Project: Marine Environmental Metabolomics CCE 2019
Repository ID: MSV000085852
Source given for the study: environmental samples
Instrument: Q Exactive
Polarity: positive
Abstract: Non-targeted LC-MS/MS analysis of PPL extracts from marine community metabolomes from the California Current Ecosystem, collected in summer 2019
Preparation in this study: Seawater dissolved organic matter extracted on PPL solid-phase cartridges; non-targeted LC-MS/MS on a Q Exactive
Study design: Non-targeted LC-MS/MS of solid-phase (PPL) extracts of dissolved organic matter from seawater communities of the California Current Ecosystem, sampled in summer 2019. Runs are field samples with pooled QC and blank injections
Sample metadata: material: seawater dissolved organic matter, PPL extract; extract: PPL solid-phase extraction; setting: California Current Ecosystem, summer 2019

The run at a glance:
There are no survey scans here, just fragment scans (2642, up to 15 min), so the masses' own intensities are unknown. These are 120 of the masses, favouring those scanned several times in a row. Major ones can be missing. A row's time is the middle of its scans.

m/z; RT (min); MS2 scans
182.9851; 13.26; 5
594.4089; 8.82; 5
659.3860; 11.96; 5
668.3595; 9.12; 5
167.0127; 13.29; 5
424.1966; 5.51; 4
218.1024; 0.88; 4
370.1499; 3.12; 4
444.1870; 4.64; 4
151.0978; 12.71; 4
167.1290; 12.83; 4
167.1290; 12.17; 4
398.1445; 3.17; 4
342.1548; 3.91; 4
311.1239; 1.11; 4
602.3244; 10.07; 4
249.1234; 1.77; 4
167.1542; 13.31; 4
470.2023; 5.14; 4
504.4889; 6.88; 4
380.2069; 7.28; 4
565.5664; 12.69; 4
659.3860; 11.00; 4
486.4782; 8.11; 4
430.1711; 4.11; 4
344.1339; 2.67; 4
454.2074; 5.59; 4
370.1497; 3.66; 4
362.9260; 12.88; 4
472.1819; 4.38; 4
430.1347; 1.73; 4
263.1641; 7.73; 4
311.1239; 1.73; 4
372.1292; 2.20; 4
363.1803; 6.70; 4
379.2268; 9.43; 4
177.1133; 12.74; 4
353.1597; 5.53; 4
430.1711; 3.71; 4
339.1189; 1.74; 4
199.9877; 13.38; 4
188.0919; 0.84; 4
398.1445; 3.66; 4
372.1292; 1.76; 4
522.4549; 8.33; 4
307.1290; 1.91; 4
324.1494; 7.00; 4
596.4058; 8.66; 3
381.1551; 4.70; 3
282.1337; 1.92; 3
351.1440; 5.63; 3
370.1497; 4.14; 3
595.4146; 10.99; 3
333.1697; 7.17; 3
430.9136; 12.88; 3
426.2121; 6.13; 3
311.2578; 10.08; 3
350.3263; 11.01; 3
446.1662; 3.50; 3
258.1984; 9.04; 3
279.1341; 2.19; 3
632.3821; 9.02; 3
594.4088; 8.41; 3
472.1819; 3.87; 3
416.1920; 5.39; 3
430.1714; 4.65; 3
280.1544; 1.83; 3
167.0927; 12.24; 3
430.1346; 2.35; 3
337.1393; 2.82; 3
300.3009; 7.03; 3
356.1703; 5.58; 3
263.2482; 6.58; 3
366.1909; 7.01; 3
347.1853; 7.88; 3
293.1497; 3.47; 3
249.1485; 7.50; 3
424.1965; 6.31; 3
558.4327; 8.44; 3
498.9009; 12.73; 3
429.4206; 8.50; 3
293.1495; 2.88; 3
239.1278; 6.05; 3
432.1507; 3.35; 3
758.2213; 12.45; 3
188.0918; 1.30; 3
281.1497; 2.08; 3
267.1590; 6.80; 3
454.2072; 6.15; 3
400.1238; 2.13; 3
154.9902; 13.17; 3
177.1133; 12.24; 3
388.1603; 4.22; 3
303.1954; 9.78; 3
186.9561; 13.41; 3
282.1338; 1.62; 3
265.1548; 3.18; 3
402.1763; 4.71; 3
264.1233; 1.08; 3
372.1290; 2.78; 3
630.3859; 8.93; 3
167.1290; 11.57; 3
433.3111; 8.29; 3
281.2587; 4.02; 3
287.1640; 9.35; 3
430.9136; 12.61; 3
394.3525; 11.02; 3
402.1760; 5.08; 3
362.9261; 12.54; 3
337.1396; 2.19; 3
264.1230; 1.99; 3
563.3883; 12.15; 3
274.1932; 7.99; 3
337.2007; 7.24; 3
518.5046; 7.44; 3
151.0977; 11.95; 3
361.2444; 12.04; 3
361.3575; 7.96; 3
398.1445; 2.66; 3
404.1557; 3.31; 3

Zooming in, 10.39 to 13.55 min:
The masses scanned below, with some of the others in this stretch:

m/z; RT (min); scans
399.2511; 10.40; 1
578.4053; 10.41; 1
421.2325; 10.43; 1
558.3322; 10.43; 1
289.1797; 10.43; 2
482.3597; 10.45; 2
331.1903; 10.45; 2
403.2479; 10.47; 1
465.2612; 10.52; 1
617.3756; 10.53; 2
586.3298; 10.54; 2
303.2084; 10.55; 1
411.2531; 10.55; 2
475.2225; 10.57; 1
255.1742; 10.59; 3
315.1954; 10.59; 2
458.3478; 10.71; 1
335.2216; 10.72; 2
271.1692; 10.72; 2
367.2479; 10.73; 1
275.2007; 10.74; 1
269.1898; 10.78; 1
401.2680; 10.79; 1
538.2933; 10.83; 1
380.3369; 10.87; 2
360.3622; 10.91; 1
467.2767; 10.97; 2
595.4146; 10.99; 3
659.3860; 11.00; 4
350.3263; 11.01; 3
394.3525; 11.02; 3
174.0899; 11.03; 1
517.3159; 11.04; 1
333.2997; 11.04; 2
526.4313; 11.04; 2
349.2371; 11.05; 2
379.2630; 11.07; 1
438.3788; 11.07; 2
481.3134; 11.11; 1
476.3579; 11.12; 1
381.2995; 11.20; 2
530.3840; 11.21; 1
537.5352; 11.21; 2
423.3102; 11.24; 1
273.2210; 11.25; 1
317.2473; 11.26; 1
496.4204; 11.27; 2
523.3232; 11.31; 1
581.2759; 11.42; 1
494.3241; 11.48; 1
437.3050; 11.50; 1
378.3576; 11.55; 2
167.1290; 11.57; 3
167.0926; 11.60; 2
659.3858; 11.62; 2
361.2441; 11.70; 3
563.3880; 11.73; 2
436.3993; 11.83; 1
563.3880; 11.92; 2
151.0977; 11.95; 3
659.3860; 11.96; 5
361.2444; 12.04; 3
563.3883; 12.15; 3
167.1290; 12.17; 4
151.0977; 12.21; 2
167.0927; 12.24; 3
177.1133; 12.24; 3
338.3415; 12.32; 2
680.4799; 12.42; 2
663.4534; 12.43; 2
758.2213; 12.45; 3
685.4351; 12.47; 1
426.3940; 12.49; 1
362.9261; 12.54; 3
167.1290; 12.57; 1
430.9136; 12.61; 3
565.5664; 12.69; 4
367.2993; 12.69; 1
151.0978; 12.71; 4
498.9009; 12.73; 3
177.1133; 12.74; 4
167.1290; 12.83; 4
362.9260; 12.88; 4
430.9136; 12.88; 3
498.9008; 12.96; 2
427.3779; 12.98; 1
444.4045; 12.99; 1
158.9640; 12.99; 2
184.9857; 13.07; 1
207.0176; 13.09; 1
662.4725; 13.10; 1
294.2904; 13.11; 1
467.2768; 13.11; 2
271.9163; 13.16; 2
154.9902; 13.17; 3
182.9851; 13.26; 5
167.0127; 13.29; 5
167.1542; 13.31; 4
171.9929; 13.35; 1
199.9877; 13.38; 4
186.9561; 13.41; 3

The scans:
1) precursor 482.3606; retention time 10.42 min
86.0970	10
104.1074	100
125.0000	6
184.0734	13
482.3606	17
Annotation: Likely the lipid LPC O-16:0 (C24H52NO6P, [M+H]+).
Peaks: 86.0970 = C5H12N+; 104.1074 = C5H14NO+; 125.0000 = C2H6O4P+; 184.0734 = C5H15NO4P+; 482.3606 = C24H53NO6P+ precursor

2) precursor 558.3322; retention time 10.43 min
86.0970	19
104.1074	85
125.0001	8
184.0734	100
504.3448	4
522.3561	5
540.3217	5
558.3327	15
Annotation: Best ion formula, uncertain: C26H54ClNO7P+.
Peaks: 86.0970 = C5H12N+; 104.1074 = C5H14NO+; 522.3561 = C26H53NO7P+ loss of HCl; 540.3217 = C26H52ClNO6P+ loss of H2O; 558.3327 = C26H54ClNO7P+ precursor

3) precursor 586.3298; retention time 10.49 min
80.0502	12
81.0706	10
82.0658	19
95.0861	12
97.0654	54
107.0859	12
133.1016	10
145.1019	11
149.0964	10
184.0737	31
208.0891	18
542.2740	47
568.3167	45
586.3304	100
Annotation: Fragments with one fitting formula: 149.0964 C10H13O+, 145.1019 C11H13+, 107.0859 C8H11+, 97.0654 C6H9O+, 95.0861 C7H11+, 82.0658 C5H8N+, 81.0706 C6H9+, 80.0502 C5H6N+. No confident formula. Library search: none.

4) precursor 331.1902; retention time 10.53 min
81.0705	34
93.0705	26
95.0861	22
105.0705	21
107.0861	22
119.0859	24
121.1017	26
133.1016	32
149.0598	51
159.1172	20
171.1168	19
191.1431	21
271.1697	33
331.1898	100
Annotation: Losses from the precursor: C2H4O2 to 271.1697. Fragments with one fitting formula: 171.1168 C13H15+, 159.1172 C12H15+, 119.0859 C9H11+, 107.0861 C8H11+, 105.0705 C8H9+, 95.0861 C7H11+, 93.0705 C7H9+, 81.0705 C6H9+. No confident formula. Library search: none.

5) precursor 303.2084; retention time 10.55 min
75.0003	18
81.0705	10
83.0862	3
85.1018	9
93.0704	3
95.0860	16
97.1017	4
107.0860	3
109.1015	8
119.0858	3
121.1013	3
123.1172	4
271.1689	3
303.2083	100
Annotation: Best ion formula, uncertain: C18H32KO+. This ion alone may not settle the call.
Peaks: 81.0705 = C6H9+; 83.0862 = C6H11+; 85.1018 = C6H13+; 93.0704 = C7H9+; 95.0860 = C7H11+; 97.1017 = C7H13+; 107.0860 = C8H11+ loss of C10H21KO; 109.1015 = C8H13+ loss of C10H19KO; 119.0858 = C9H11+; 123.1172 = C9H15+ loss of C9H17KO; 303.2083 = C18H32KO+ precursor

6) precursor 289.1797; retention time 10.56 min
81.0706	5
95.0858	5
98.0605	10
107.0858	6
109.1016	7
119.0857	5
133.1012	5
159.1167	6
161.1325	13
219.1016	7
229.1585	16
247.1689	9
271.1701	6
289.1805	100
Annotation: C18H25O3+; most likely C18H24O3 as [M+H]+. No structure assigned.
Peaks: 81.0706 = C6H9+; 95.0858 = C7H11+ loss of C11H14O3; 107.0858 = C8H11+ loss of C10H14O3; 109.1016 = C8H13+ loss of C10H12O3; 119.0857 = C9H11+ loss of C9H14O3; 159.1167 = C12H15+ loss of C6H10O3; 161.1325 = C12H17+ loss of C6H8O3; 219.1016 = C13H15O3+ loss of C5H10; 229.1585 = C16H21O+ loss of C2H4O2; 271.1701 = C18H23O2+ loss of H2O; 289.1805 = C18H25O3+ precursor

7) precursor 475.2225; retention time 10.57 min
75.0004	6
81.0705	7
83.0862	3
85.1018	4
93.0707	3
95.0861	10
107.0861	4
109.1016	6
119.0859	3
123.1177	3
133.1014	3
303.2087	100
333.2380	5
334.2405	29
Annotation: Fragments with one fitting formula: 109.1016 C8H13+, 95.0861 C7H11+, 81.0705 C6H9+. No confident formula. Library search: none.

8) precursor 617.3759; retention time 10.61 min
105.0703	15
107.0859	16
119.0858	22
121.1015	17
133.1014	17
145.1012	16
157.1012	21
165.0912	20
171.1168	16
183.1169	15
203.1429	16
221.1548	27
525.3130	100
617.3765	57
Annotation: Fragments with one fitting formula: 171.1168 C13H15+, 157.1012 C12H13+, 145.1012 C11H13+, 119.0858 C9H11+, 107.0859 C8H11+, 105.0703 C8H9+. Ranked ion formulas (unconfirmed): C39H54O4P+ 0.10; C29H53N4O10+ 0.09. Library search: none.

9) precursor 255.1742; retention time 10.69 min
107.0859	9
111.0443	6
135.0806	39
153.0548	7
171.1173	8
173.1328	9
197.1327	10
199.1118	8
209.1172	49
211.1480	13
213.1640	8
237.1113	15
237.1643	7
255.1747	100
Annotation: The ion is C18H23O+.
Possible structures for C18H24O2 [M+H-H2O]+ (probability): CC(=CC=CC(C)=CC(=O)O)C=C1CCCC(C)=C1C: 0.14; not listed: 0.86
Peaks: 107.0859 = C8H11+ loss of C10H12O; 135.0806 = C9H11O+ loss of C9H12; 171.1173 = C13H15+ loss of C5H8O; 173.1328 = C13H17+ loss of C5H6O; 197.1327 = C15H17+ loss of C3H6O; 199.1118 = C14H15O+ loss of C4H8; 211.1480 = C16H19+ loss of C2H4O; 213.1640 = C16H21+ loss of C2H2O; 237.1643 = C18H21+ loss of H2O; 255.1747 = C18H23O+ precursor

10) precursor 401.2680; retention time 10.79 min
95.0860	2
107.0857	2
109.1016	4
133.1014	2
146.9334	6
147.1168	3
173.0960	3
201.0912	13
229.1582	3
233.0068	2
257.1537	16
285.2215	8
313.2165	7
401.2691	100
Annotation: Best ion formula, uncertain: C25H37O4+.
Peaks: 95.0860 = C7H11+; 107.0857 = C8H11+; 109.1016 = C8H13+; 147.1168 = C11H15+; 173.0960 = C12H13O+; 201.0912 = C13H13O2+; 257.1537 = C17H21O2+ loss of C8H16O2; 285.2215 = C20H29O+ loss of C5H8O3; 313.2165 = C21H29O2+ loss of C4H8O2; 401.2691 = C25H37O4+ precursor

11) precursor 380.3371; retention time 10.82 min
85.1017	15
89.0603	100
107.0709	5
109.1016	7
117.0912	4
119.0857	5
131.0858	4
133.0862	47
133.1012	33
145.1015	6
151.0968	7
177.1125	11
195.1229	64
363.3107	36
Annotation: [M+NH4]+ of C20H42O5; probably 3,6,9,12-Tetraoxatetracosan-1-ol, CCCCCCCCCCCCOCCOCCOCCOCCO or a near isomer. Likely class: Organooxygen compounds.
Peaks: 85.1017 = C6H13+; 107.0709 = C4H11O3+; 109.1016 = C8H13+; 117.0912 = C6H13O2+; 119.0857 = C9H11+; 131.0858 = C10H11+; 145.1015 = C11H13+; 151.0968 = C6H15O4+; 195.1229 = C8H19O5+ loss of C12H27N; 363.3107 = C20H43O5+ loss of NH3

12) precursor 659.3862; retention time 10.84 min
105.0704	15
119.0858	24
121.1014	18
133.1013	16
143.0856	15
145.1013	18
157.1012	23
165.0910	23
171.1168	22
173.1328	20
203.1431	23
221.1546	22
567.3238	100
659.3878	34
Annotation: Fragments with one fitting formula: 173.1328 C13H17+, 171.1168 C13H15+, 157.1012 C12H13+, 145.1013 C11H13+, 143.0856 C11H11+, 119.0858 C9H11+, 105.0704 C8H9+. Ranked ion formulas (unconfirmed): C41H56O5P+ 0.22; C31H55N4O11+ 0.12. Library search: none.

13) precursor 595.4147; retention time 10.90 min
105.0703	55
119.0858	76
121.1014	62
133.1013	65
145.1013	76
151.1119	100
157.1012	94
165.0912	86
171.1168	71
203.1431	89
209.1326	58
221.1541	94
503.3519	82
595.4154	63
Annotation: Ranked ion formulas (unconfirmed): C41H55O3+ 0.89. The first would be C41H54O3 as [M+H]+. Under C41H55O3+: fragments: 503.3519 C34H47O3+, 221.1541 C14H21O2+, 209.1326 C16H17+, 203.1431 C14H19O+, 171.1168 C13H15+, 165.0912 C10H13O2+, 157.1012 C12H13+, 151.1119 C10H15O+, 145.1013 C11H13+, 119.0858 C9H11+, 105.0703 C8H9+. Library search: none. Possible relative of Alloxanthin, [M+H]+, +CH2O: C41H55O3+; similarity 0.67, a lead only.

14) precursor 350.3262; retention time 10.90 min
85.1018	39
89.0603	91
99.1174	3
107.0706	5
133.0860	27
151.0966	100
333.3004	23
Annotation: [M+NH4]+ of C19H40O4; a weak lead is 2-[2-(2-tridecoxyethoxy)ethoxy]ethanol, CCCCCCCCCCCCCOCCOCCOCCO or something close to it. Likely class: Organooxygen compounds.
Peaks: 85.1018 = C6H13+; 107.0706 = C4H11O3+; 151.0966 = C6H15O4+ loss of C13H29N; 333.3004 = C19H41O4+ loss of NH3

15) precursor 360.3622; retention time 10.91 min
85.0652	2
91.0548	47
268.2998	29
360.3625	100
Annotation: Cetalkonium, CCCCCCCCCCCCCCCC[N+](C)(C)Cc1ccccc1 or a close isomer (C25H46N, [M]+). Likely class: Benzene and substituted derivatives.
Possible structures for C25H46N [M]+ (probability): Cetalkonium, CCCCCCCCCCCCCCCC[N+](C)(C)Cc1ccccc1: 0.48; not listed: 0.52
Peaks: 91.0548 = C7H7+; 268.2998 = C18H38N+ loss of C7H8; 360.3625 = C25H46N+ precursor

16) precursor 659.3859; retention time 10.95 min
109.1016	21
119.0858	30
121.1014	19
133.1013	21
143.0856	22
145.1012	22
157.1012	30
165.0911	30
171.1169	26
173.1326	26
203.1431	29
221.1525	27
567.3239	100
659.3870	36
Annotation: Fragments with one fitting formula: 173.1326 C13H17+, 171.1169 C13H15+, 157.1012 C12H13+, 145.1012 C11H13+, 143.0856 C11H11+, 119.0858 C9H11+, 109.1016 C8H13+. Ranked ion formulas (unconfirmed): C31H55N4O11+ 0.10. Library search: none.

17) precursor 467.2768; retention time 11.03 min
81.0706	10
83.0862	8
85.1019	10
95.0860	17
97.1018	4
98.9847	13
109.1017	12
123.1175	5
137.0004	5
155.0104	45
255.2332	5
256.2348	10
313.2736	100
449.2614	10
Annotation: Best ion formula, uncertain: C22H44O8P+. Likely class: Glycerophospholipids.
Peaks: 81.0706 = C6H9+; 83.0862 = C6H11+; 85.1019 = C6H13+; 95.0860 = C7H11+; 97.1018 = C7H13+; 98.9847 = H4O4P+; 109.1017 = C8H13+; 123.1175 = C9H15+; 137.0004 = C3H6O4P+; 155.0104 = C3H8O5P+; 255.2332 = C16H31O2+; 313.2736 = C19H37O3+ loss of C3H7O5P

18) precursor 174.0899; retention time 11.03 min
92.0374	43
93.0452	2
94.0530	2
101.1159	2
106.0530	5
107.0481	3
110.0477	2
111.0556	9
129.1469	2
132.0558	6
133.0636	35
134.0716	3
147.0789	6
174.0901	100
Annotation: Losses from the precursor: HCN to 147.0789. Fragments with one fitting formula: 134.0716 C7H8N3+, 132.0558 C7H6N3+. No confident formula. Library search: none.

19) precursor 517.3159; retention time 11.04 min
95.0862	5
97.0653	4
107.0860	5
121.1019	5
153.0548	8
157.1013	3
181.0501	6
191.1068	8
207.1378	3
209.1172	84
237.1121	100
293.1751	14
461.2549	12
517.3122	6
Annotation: The ion is C30H45O7+.
Peaks: 95.0862 = C7H11+; 97.0653 = C6H9O+; 107.0860 = C8H11+; 153.0548 = C8H9O3+; 181.0501 = C9H9O4+; 191.1068 = C12H15O2+; 209.1172 = C12H17O3+; 237.1121 = C13H17O4+; 293.1751 = C17H25O4+; 461.2549 = C26H37O7+ loss of C4H8; 517.3122 = C30H45O7+ precursor

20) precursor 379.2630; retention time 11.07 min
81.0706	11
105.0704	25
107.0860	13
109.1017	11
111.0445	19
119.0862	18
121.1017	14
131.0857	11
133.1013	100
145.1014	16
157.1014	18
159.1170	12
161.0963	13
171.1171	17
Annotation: Best ion formula, uncertain: C26H35O2+.
Peaks: 81.0706 = C6H9+; 105.0704 = C8H9+; 107.0860 = C8H11+; 109.1017 = C8H13+; 111.0445 = C6H7O2+; 119.0862 = C9H11+; 131.0857 = C10H11+; 145.1014 = C11H13+; 157.1014 = C12H13+; 159.1170 = C12H15+; 161.0963 = C11H13O+; 171.1171 = C13H15+

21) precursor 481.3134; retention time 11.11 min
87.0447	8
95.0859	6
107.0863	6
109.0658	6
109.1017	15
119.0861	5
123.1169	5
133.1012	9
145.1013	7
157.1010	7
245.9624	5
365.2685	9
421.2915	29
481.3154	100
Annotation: C25H46NaO7+; most likely C25H46O7 as [M+Na]+. No structure assigned. This ion alone may not settle the call.
Peaks: 87.0447 = C4H7O2+; 95.0859 = C7H11+; 107.0863 = C8H11+; 109.0658 = C7H9O+; 109.1017 = C8H13+; 119.0861 = C9H11+; 123.1169 = C9H15+; 145.1013 = C11H13+; 157.1010 = C12H13+; 481.3154 = C25H46NaO7+ precursor

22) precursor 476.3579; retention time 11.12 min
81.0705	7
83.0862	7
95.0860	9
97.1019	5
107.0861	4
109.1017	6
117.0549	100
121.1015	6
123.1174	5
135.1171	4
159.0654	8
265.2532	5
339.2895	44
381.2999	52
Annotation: Comes out with scan 21, and the two masses fit one molecule, C25H46O7, as [M+Na]+ there and [M+NH4]+ here. That would make the ion C25H50NO7+.
Possible structures for C25H46O7 [M+NH4]+ (probability): CCCCCCCCCCCCCCCC(CC(=O)OC(CO)COC(C)=O)OC(C)=O: 0.09; not listed: 0.91
Peaks: 81.0705 = C6H9+; 83.0862 = C6H11+; 95.0860 = C7H11+; 97.1019 = C7H13+; 107.0861 = C8H11+; 109.1017 = C8H13+; 117.0549 = C5H9O3+; 123.1174 = C9H15+; 135.1171 = C10H15+; 159.0654 = C7H11O4+; 265.2532 = C18H33O+; 339.2895 = C21H39O3+ loss of C4H11NO4; 381.2999 = C23H41O4+

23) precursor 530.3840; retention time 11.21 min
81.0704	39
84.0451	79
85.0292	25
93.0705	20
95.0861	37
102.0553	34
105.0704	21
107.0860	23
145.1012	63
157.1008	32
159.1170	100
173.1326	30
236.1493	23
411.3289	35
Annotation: The ion is C32H52NO5+.
Peaks: 81.0704 = C6H9+; 84.0451 = C4H6NO+; 85.0292 = C4H5O2+; 93.0705 = C7H9+; 95.0861 = C7H11+; 102.0553 = C4H8NO2+; 105.0704 = C8H9+; 107.0860 = C8H11+; 145.1012 = C11H13+; 157.1008 = C12H13+; 159.1170 = C12H15+; 173.1326 = C13H17+; 236.1493 = C10H22NO5+

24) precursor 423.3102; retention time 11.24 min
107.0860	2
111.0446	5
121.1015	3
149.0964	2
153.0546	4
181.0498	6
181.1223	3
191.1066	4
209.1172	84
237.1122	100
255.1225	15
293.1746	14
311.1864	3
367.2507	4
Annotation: Best ion formula, uncertain: C25H43O5+.
Peaks: 111.0446 = C6H7O2+; 153.0546 = C8H9O3+; 181.0498 = C9H9O4+; 191.1066 = C12H15O2+; 209.1172 = C12H17O3+; 237.1122 = C13H17O4+ loss of C12H26O; 255.1225 = C13H19O5+ loss of C12H24; 293.1746 = C17H25O4+ loss of C8H18O

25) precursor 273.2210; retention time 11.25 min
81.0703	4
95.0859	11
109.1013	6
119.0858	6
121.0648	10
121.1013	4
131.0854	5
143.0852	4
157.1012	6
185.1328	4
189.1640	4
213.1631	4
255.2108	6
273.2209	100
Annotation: The ion is C19H29O+.
Peaks: 81.0703 = C6H9+ loss of C13H20O; 95.0859 = C7H11+ loss of C12H18O; 109.1013 = C8H13+ loss of C11H16O; 119.0858 = C9H11+ loss of C10H18O; 121.0648 = C8H9O+ loss of C11H20; 131.0854 = C10H11+ loss of C9H18O; 143.0852 = C11H11+ loss of C8H18O; 157.1012 = C12H13+ loss of C7H16O; 185.1328 = C14H17+ loss of C5H12O; 189.1640 = C14H21+ loss of C5H8O; 255.2108 = C19H27+ loss of H2O; 273.2209 = C19H29O+ precursor

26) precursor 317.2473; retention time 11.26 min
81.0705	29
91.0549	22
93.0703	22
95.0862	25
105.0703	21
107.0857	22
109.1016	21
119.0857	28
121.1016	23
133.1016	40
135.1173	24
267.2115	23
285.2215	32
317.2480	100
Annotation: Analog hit: FA 20:5 | [M+H]+ | delta +14.0157 | +CH2. So [M+H]+ of C21H32O2. Probably one more CH2 (methylated form or homolog); the site is not known. The formula is firmer than the structure.
Peaks: 81.0705 = C6H9+; 91.0549 = C7H7+; 93.0703 = C7H9+; 95.0862 = C7H11+; 105.0703 = C8H9+; 107.0857 = C8H11+; 109.1016 = C8H13+; 119.0857 = C9H11+ loss of C12H22O2; 135.1173 = C10H15+ loss of C11H18O2; 267.2115 = C20H27+; 285.2215 = C20H29O+ loss of CH4O; 317.2480 = C21H33O2+ precursor

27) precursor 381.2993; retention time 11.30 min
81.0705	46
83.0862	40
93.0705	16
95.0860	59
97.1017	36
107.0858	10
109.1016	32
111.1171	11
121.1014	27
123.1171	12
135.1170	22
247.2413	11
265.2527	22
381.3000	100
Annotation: Best ion formula, uncertain: C23H41O4+.
Peaks: 81.0705 = C6H9+; 83.0862 = C6H11+; 93.0705 = C7H9+; 95.0860 = C7H11+; 97.1017 = C7H13+; 107.0858 = C8H11+; 109.1016 = C8H13+; 111.1171 = C8H15+; 123.1171 = C9H15+; 135.1170 = C10H15+; 265.2527 = C18H33O+ loss of C5H8O3; 381.3000 = C23H41O4+ precursor

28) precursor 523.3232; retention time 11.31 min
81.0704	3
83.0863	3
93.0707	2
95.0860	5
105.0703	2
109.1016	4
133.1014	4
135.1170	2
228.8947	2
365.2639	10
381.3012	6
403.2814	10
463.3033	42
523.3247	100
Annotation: C27H48NaO8+; most likely C27H48O8 as [M+Na]+. No structure assigned.
Peaks: 81.0704 = C6H9+; 83.0863 = C6H11+; 93.0707 = C7H9+; 95.0860 = C7H11+; 105.0703 = C8H9+; 109.1016 = C8H13+; 135.1170 = C10H15+; 381.3012 = C23H41O4+ loss of C4H7NaO4; 463.3033 = C25H44NaO6+ loss of C2H4O2; 523.3247 = C27H48NaO8+ precursor

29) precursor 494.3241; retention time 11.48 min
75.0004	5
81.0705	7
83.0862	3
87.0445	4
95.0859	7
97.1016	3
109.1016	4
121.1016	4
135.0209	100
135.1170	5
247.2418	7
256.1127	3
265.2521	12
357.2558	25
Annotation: Fragments with one fitting formula: 95.0859 C7H11+, 81.0705 C6H9+. Ranked ion formulas (unconfirmed): C24H49NO7P+ 0.42. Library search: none.

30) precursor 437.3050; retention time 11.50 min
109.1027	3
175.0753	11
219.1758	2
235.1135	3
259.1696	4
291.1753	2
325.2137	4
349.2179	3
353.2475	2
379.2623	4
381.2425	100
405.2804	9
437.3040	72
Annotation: The ion is C29H41O3+.
Peaks: 175.0753 = C11H11O2+; 381.2425 = C25H33O3+ loss of C4H8; 405.2804 = C28H37O2+ loss of CH4O; 437.3040 = C29H41O3+ precursor

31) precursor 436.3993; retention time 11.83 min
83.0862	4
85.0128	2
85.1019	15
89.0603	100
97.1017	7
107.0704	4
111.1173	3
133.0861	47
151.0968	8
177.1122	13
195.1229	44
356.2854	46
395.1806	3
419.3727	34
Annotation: C24H54NO5+; most likely C24H50O5 as [M+NH4]+. No structure assigned. Likely class: Organooxygen compounds.
Possible structures for C24H50O5 [M+NH4]+ (probability): 2-[2-[2-(2-hexadecoxyethoxy)ethoxy]ethoxy]ethanol, CCCCCCCCCCCCCCCCOCCOCCOCCOCCO: 0.45; not listed: 0.55
Peaks: 83.0862 = C6H11+; 85.1019 = C6H13+; 97.1017 = C7H13+; 107.0704 = C4H11O3+; 151.0968 = C6H15O4+; 195.1229 = C8H19O5+

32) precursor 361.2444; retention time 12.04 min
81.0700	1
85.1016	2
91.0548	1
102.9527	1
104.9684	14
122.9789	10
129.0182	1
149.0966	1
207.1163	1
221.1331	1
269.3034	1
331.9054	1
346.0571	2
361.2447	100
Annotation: Fragments with one fitting formula: 91.0548 C7H7+, 85.1016 C6H13+. No confident formula. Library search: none.

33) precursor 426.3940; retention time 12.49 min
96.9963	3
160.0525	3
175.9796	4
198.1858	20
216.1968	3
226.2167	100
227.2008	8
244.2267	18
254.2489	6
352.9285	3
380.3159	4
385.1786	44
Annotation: The ion is C26H52NO3+.
Peaks: 198.1858 = C12H24NO+; 226.2167 = C14H28NO+; 227.2008 = C14H27O2+ loss of C12H25NO; 254.2489 = C16H32NO+ loss of C10H20O2

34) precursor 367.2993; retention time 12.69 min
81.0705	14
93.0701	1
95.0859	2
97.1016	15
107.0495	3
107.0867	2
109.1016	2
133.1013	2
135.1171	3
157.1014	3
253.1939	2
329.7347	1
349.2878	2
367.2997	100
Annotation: The ion is C26H39O+. Likely class: Steroids and steroid derivatives.
Peaks: 81.0705 = C6H9+; 93.0701 = C7H9+; 95.0859 = C7H11+; 97.1016 = C7H13+; 107.0495 = C7H7O+; 107.0867 = C8H11+; 109.1016 = C8H13+; 135.1171 = C10H15+; 157.1014 = C12H13+; 367.2997 = C26H39O+ precursor

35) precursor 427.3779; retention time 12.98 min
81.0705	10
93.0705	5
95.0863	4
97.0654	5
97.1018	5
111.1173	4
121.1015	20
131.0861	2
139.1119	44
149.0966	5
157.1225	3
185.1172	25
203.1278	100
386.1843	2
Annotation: C26H51O4+; most likely C26H50O4 as [M+H]+. No structure assigned. Likely class: Fatty Acyls.
Possible structures for C26H50O4 [M+H]+ (probability): bis (2ethylhexyl) sebacate, CCCCC(CC)COC(=O)CCCCCCCCC(=O)OCC(CC)CCCC: 0.23; Dioctyl sebacate, CCCCCCCCOC(=O)CCCCCCCCC(=O)OCCCCCCCC: 0.09; 10-O-(2-ethylhexyl) 1-O-octyl decanedioate, CCCCCCCCOC(=O)CCCCCCCCC(=O)OCC(CC)CCCC: 0.05; bis(6-methylheptyl) decanedioate, CC(C)CCCCCOC(=O)CCCCCCCCC(=O)OCCCCCC(C)C: 0.04; not listed: 0.59
Peaks: 81.0705 = C6H9+; 93.0705 = C7H9+; 97.0654 = C6H9O+; 97.1018 = C7H13+; 111.1173 = C8H15+; 139.1119 = C9H15O+; 149.0966 = C10H13O+; 185.1172 = C10H17O3+; 203.1278 = C10H19O4+

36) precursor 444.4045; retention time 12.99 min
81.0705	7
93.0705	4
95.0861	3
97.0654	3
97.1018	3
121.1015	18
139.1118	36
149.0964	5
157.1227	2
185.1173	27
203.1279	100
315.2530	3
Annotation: Comes out with scan 35, and together they fit one molecule, C26H50O4, as [M+H]+ there and [M+NH4]+ here. So this ion is probably C26H54NO4+.
Peaks: 81.0705 = C6H9+; 93.0705 = C7H9+; 139.1118 = C9H15O+; 149.0964 = C10H13O+; 185.1173 = C10H17O3+; 203.1279 = C10H19O4+

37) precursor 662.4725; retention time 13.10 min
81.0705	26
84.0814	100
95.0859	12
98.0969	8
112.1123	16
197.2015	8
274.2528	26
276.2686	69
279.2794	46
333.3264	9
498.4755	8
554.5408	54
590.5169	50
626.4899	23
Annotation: Fragments with one fitting formula: 112.1123 C7H14N+, 98.0969 C6H12N+, 95.0859 C7H11+, 84.0814 C5H10N+, 81.0705 C6H9+. No confident formula. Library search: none.

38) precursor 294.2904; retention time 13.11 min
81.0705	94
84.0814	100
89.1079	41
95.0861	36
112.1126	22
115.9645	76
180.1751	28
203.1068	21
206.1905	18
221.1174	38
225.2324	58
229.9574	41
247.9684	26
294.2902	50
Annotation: Fragments with one fitting formula: 112.1126 C7H14N+, 95.0861 C7H11+, 89.1079 C4H13N2+, 84.0814 C5H10N+, 81.0705 C6H9+. No confident formula. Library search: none.

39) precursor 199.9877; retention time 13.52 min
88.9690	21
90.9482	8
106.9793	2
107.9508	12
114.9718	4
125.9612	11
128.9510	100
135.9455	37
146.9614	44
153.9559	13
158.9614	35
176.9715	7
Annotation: Likely inorganic or metal-containing ion.

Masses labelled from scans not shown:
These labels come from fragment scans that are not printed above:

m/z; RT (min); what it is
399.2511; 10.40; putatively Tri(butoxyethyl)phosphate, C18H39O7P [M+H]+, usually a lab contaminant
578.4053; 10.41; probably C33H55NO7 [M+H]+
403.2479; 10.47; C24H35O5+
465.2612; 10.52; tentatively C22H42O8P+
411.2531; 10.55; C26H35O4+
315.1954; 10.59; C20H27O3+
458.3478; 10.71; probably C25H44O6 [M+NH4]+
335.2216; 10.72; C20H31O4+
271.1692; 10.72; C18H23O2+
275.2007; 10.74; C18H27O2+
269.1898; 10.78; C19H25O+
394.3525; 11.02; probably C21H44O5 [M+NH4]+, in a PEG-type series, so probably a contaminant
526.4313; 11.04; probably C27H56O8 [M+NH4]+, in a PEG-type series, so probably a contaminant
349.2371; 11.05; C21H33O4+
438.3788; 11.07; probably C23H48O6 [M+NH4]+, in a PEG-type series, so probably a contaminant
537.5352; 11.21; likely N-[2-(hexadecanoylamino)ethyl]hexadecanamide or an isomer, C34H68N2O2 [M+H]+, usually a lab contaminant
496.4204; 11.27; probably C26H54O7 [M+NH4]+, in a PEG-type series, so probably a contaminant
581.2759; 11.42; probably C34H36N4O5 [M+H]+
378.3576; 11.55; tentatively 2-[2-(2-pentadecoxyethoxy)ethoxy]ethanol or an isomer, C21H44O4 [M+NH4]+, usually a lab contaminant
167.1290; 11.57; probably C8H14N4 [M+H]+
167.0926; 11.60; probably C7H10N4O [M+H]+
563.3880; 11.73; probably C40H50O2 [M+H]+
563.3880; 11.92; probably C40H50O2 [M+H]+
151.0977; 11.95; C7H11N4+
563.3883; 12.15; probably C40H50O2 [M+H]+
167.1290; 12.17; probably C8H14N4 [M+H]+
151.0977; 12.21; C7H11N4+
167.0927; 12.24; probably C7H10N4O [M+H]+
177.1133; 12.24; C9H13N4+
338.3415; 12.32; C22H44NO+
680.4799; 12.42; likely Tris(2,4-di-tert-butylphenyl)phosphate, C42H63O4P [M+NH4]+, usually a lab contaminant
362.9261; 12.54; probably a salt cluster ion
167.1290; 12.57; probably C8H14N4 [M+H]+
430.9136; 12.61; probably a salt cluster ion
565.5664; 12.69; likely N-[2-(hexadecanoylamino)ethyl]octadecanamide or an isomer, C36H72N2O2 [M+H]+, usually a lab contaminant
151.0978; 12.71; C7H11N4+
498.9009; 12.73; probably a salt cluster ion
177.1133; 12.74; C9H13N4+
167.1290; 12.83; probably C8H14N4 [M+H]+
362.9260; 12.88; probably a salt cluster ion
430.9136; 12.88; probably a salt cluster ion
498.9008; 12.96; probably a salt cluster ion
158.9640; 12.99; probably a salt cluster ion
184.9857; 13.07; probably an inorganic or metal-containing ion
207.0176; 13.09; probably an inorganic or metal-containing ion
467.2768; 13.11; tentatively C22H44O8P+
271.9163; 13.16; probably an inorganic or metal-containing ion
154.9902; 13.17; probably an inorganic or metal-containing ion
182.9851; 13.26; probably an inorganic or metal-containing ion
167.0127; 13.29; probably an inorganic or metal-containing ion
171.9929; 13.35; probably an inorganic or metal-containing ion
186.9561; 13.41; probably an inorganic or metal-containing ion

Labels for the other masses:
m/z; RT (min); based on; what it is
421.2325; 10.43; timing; probably [M+Na]+ of the molecule that gives 399.2511 (putatively Tri(butoxyethyl)phosphate), usually a lab contaminant
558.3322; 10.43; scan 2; tentatively C26H54ClNO7P+
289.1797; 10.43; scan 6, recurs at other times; probably C18H24O3 [M+H]+ (perhaps background, or a peak's tail)
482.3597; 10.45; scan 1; likely LPC O-16:0, C24H52NO6P [M+H]+
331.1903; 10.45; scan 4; not assigned
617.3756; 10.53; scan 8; not assigned
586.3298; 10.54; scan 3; not assigned
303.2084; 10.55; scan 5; tentatively C18H32KO+
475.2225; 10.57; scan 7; not assigned
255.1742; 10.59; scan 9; C18H23O+
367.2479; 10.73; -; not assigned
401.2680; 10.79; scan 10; tentatively C25H37O4+
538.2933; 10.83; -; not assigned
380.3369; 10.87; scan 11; likely 3,6,9,12-Tetraoxatetracosan-1-ol or an isomer, C20H42O5 [M+NH4]+, usually a lab contaminant
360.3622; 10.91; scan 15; Cetalkonium or an isomer, C25H46N [M]+, usually a lab contaminant
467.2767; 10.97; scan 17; tentatively C22H44O8P+
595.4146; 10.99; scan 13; not assigned
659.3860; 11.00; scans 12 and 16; not assigned
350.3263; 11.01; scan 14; tentatively 2-[2-(2-tridecoxyethoxy)ethoxy]ethanol or an isomer, C19H40O4 [M+NH4]+, usually a lab contaminant
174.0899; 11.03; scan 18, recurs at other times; not assigned (perhaps background, or a peak's tail)
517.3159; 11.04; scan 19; C30H45O7+
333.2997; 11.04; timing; probably [M+H]+ of the molecule that gives 350.3263 (tentatively 2-[2-(2-tridecoxyethoxy)ethoxy]ethanol or an isomer), usually a lab contaminant
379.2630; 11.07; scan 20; tentatively C26H35O2+
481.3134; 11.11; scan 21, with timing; probably [M+Na]+ of the molecule that gives 476.3579 (C25H46O7)
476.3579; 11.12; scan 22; probably C25H46O7 [M+NH4]+
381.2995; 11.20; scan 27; tentatively C23H41O4+
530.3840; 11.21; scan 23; C32H52NO5+
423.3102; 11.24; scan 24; tentatively C25H43O5+
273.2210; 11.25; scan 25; C19H29O+
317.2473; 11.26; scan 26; probably C21H32O2 [M+H]+
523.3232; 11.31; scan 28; probably C27H48O8 [M+Na]+
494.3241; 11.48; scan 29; not assigned
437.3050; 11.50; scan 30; C29H41O3+
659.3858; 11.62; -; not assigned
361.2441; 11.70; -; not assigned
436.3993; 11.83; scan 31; probably C24H50O5 [M+NH4]+
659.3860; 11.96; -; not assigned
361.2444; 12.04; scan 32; not assigned
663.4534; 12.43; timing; probably [M+H]+ of the molecule that gives 680.4799 (likely Tris(2,4-di-tert-butylphenyl)phosphate), usually a lab contaminant
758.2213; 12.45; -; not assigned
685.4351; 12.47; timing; probably [M+Na]+ of the molecule that gives 680.4799 (likely Tris(2,4-di-tert-butylphenyl)phosphate), usually a lab contaminant
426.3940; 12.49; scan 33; C26H52NO3+
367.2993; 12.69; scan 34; C26H39O+
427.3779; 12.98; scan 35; probably C26H50O4 [M+H]+
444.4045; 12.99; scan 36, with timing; probably [M+NH4]+ of the molecule that gives 427.3779 (C26H50O4)
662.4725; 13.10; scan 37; not assigned
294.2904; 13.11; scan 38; not assigned
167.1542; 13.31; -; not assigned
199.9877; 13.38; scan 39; probably an inorganic or metal-containing ion

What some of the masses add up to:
- At 10.40 min, 2 masses probably come from one molecule, putatively Tri(butoxyethyl)phosphate (C18H39O7P), usually a lab contaminant: 399.2511 [M+H]+ and 421.2325 [M+Na]+.
- At 11.01 min, 2 masses probably come from one molecule, tentatively 2-[2-(2-tridecoxyethoxy)ethoxy]ethanol or an isomer (C19H40O4), usually a lab contaminant: 350.3263 [M+NH4]+ and 333.2997 [M+H]+.
- At 11.12 min, 2 masses probably come from one molecule, C25H46O7: 476.3579 [M+NH4]+ and 481.3134 [M+Na]+.
- At 12.42 min, 3 masses probably come from one molecule, likely Tris(2,4-di-tert-butylphenyl)phosphate (C42H63O4P), usually a lab contaminant: 680.4799 [M+NH4]+, 663.4534 [M+H]+ and 685.4351 [M+Na]+.
- At 12.98 min, 2 masses probably come from one molecule, C26H50O4: 427.3779 [M+H]+ and 444.4045 [M+NH4]+.